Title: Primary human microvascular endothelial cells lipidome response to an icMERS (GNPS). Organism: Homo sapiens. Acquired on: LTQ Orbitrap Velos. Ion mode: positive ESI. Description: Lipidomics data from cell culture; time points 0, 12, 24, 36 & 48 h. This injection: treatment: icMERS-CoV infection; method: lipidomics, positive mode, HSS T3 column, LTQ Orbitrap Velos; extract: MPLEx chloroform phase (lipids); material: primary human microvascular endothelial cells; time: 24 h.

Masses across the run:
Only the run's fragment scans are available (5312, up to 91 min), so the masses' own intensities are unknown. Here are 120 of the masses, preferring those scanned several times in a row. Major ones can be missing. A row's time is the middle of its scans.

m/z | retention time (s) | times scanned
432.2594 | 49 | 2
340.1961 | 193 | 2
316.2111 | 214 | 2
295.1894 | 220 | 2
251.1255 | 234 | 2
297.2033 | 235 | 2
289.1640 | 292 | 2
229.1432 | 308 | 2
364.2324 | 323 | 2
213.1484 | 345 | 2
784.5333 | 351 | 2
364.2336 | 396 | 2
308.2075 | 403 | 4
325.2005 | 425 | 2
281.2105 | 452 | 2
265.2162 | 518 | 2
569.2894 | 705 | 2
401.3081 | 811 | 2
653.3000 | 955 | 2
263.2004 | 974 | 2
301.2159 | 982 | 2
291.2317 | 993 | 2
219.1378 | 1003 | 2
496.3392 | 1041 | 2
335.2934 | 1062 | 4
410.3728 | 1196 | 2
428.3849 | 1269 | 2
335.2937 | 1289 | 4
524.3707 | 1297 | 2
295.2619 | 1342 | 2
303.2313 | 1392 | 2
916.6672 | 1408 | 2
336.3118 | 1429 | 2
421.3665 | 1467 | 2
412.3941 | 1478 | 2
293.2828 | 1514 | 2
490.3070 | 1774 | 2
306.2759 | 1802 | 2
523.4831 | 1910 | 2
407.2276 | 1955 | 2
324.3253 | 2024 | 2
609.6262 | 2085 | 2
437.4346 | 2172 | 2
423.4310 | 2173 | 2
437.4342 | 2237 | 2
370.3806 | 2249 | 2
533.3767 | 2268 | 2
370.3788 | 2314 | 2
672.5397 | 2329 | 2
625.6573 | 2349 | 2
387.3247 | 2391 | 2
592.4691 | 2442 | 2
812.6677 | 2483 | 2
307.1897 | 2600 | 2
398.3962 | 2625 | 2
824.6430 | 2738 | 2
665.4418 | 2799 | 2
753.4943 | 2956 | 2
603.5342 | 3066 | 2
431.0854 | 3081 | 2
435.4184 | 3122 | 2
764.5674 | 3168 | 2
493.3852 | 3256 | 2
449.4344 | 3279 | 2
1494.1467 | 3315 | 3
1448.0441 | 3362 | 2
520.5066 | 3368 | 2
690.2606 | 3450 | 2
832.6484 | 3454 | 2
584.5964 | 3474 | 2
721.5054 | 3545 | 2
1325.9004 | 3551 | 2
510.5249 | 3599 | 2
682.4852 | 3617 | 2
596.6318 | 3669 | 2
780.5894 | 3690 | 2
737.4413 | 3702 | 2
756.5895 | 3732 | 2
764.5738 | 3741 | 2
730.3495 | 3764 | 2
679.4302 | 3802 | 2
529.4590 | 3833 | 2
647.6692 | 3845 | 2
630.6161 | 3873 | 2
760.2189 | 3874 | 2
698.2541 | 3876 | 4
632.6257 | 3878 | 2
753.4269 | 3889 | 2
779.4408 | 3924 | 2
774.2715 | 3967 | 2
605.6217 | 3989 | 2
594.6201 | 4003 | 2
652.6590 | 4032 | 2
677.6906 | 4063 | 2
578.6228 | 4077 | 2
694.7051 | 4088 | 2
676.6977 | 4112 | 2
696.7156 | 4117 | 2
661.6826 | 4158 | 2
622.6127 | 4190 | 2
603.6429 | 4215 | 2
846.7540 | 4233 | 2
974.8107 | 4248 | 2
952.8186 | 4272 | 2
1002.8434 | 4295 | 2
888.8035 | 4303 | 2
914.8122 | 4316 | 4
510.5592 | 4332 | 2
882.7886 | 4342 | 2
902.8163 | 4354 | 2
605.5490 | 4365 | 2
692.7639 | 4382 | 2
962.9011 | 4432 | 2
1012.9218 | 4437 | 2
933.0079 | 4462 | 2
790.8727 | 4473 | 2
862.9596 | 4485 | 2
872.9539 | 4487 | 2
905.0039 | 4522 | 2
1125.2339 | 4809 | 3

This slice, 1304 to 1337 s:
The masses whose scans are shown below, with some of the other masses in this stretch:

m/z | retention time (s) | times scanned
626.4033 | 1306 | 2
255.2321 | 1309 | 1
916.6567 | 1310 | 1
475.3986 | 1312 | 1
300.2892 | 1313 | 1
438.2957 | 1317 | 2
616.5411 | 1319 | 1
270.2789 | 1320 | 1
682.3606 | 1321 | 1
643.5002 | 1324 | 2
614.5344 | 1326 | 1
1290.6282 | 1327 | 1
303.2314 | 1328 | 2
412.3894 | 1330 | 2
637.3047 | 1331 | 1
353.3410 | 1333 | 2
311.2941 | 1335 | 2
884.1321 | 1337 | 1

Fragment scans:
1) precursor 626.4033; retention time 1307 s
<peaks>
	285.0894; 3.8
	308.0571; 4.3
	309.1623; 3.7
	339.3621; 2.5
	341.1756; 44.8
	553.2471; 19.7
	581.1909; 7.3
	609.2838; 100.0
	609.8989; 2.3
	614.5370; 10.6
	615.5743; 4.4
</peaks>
The ion is C37H56NO7+. This scan alone may not settle the call. Much of the strong signal is not assigned to this ion.

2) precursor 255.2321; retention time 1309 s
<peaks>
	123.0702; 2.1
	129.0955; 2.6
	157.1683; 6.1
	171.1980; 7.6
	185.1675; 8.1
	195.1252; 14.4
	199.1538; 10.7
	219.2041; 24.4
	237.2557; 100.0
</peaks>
Tentative composition C16H31O2+. This scan alone may not settle the call. Much of the strong signal is not assigned to this ion.

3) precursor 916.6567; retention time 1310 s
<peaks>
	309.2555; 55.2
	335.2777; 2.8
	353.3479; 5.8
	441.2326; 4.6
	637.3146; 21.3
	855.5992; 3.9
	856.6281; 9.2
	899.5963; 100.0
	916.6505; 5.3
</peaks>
Tentative composition C46H94NO16+. This scan alone may not settle the call. Much of the strong signal is not assigned to this ion.

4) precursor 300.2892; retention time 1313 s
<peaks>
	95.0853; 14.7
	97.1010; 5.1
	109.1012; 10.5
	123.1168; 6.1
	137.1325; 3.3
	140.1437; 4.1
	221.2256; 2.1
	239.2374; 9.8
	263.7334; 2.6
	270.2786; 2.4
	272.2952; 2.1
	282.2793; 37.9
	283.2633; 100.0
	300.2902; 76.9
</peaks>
[M+H]+ of C18H37NO2; a weak lead is Palmitoylethanolamide, CCCCCCCCCCCCCCCC(=O)NCCO or something close to it. Estimated probability 0.59. Class: Organonitrogen compounds.
Assigned peaks:
95.0853 C7H11+
97.1010 C7H13+
109.1012 C8H13+
123.1168 C9H15+
140.1437 C9H18N+
239.2374 C16H31O+
282.2793 C18H36NO+
283.2633 C18H35O2+
300.2902 C18H38NO2+ precursor

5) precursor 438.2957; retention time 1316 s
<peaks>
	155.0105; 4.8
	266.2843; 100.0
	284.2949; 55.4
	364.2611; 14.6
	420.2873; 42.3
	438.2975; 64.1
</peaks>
LPE O-16:1, C21H44NO6P, [M+H]+ (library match).
Assigned peaks:
155.0105 C3H8O5P+
266.2843 C18H36N+
284.2949 C18H38NO+
364.2611 C18H39NO4P+
420.2873 C21H43NO5P+
438.2975 C21H45NO6P+ precursor

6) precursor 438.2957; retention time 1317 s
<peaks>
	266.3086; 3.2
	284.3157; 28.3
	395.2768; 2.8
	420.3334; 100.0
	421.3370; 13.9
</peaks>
The ion is C21H45NO6P+. This scan alone may not settle the call. Much of the strong signal is not assigned to this ion.

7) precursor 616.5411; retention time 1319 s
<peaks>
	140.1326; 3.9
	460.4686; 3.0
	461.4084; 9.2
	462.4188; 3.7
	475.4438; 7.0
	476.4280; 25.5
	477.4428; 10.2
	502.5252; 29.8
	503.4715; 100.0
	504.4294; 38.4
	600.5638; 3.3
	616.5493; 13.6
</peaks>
Reads as inorganic or metal-containing ion. This scan alone may not settle the call. Estimated probability 0.78.

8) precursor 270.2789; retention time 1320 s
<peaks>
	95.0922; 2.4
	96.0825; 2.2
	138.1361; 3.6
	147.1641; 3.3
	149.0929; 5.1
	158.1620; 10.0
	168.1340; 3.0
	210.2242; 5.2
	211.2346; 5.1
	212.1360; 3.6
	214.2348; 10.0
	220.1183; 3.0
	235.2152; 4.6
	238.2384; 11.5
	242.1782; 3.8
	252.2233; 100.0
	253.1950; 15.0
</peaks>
Tentative composition C17H36NO+.

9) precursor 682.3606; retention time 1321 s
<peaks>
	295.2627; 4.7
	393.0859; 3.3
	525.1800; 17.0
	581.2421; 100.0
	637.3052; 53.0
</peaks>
Precursor loses C2H7N to 637.3052. Candidate ion formulas, none certain: C31H56NO15+ 0.26; C35H56NO10S+ 0.09.

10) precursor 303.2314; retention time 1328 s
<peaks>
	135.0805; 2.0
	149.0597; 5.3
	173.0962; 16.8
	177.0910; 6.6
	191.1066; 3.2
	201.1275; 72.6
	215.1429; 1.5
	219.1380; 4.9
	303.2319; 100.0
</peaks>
The ion is C20H31O2+. Estimated probability 0.99.
Assigned peaks:
149.0597 C9H9O2+
173.0962 C12H13O+
177.0910 C11H13O2+
191.1066 C12H15O2+
201.1275 C14H17O+
219.1380 C14H19O2+
303.2319 C20H31O2+ precursor

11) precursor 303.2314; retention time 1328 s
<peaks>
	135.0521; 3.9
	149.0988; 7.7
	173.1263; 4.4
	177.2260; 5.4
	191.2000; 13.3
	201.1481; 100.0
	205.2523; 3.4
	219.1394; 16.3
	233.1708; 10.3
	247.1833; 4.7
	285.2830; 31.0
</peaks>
The ion is C20H31O2+. This scan alone may not settle the call. Much of the strong signal is not assigned to this ion.

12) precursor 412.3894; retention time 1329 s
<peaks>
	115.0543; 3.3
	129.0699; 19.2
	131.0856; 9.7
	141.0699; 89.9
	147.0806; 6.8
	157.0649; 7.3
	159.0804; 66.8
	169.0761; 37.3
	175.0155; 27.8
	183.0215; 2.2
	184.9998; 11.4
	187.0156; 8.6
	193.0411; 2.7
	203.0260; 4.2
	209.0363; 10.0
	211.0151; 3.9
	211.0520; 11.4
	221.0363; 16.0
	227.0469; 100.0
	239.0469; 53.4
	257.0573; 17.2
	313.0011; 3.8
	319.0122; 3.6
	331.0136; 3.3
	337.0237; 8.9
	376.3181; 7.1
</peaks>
Small ions: 141.0699 C11H9+, 131.0856 C10H11+, 129.0699 C10H9+.

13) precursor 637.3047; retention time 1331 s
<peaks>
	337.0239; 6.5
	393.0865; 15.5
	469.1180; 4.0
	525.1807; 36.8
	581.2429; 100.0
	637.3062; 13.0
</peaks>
Precursor loses C4H8 to 581.2429. Candidate ion formulas, none certain: C29H49O15+ 0.82. The first would be C29H48O15 as [M+H]+. Assuming C29H49O15+: assigned product ions: 581.2429 C25H41O15+, 525.1807 C21H33O15+, 469.1180 C17H25O15+, 393.0865 C11H21O15+.

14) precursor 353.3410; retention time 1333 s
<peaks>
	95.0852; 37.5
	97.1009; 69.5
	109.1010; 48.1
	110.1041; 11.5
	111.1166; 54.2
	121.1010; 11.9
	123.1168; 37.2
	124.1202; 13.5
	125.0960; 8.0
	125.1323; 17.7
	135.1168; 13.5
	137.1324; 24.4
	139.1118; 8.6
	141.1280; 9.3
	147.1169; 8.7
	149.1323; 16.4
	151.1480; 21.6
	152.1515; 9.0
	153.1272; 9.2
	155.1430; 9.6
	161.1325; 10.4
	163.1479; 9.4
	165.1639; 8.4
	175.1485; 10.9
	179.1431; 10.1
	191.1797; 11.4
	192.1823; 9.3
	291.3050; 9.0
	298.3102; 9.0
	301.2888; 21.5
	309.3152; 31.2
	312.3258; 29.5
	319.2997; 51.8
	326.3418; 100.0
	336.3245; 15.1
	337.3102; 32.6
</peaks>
Tentative composition C23H45O2+. Estimated probability 0.81.
Assigned peaks:
95.0852 C7H11+
97.1009 C7H13+
109.1010 C8H13+
111.1166 C8H15+
121.1010 C9H13+
123.1168 C9H15+
125.0960 C8H13O+
125.1323 C9H17+
135.1168 C10H15+
137.1324 C10H17+
139.1118 C9H15O+
141.1280 C9H17O+
147.1169 C11H15+
149.1323 C11H17+
151.1480 C11H19+
153.1272 C10H17O+
155.1430 C10H19O+
161.1325 C12H17+
163.1479 C12H19+
165.1639 C12H21+
175.1485 C13H19+
179.1431 C12H19O+
191.1797 C14H23+
291.3050 C21H39+
301.2888 C22H37+
309.3152 C21H41O+
319.2997 C22H39O+
337.3102 C22H41O2+

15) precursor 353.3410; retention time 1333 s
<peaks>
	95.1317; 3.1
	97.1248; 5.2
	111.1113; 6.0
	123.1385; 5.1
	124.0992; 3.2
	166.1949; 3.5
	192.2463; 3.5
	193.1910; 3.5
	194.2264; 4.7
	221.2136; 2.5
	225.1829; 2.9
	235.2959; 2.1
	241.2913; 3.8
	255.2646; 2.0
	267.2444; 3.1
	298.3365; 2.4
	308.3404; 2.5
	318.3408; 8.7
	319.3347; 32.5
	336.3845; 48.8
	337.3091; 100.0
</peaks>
Tentative composition C23H45O2+. Estimated probability 0.81.
Assigned peaks:
337.3091 C22H41O2+

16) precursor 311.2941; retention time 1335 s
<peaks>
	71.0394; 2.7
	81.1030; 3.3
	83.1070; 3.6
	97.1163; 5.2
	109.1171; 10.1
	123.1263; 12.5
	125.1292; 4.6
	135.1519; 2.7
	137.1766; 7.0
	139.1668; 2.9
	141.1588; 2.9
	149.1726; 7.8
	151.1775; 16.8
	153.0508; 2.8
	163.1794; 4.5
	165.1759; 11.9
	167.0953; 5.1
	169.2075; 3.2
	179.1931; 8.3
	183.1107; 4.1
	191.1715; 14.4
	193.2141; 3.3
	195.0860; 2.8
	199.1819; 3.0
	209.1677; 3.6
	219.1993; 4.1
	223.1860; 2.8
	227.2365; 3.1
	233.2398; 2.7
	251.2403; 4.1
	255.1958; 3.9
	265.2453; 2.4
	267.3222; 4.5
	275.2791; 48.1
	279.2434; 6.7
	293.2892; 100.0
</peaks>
Tentative composition C20H39O2+. Much of the strong signal is not assigned to this ion.

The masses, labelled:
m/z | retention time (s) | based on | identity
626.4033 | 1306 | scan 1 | probably C37H56NO7+ (the spectrum may be mixed)
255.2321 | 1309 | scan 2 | tentatively C16H31O2+ (the spectrum may be mixed)
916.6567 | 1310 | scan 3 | tentatively C46H94NO16+ (the spectrum may be mixed)
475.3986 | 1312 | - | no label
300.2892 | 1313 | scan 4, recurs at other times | tentatively Palmitoylethanolamide or an isomer, C18H37NO2 [M+H]+ (perhaps background, or a peak's tail)
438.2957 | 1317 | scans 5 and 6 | putatively LPE O-16:1, C21H44NO6P [M+H]+
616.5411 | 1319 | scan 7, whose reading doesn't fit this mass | no label
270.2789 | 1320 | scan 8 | tentatively C17H36NO+
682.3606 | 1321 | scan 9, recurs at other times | no label (perhaps background, or a peak's tail)
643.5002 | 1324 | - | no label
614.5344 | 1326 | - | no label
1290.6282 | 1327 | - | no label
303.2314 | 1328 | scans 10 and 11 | C20H31O2+
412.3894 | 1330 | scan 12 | no label
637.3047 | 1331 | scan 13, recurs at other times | no label (perhaps background, or a peak's tail)
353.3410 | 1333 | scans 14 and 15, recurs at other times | tentatively C23H45O2+ (perhaps background, or a peak's tail)
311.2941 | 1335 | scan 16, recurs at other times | tentatively C20H39O2+ (the spectrum may be mixed) (perhaps background, or a peak's tail)
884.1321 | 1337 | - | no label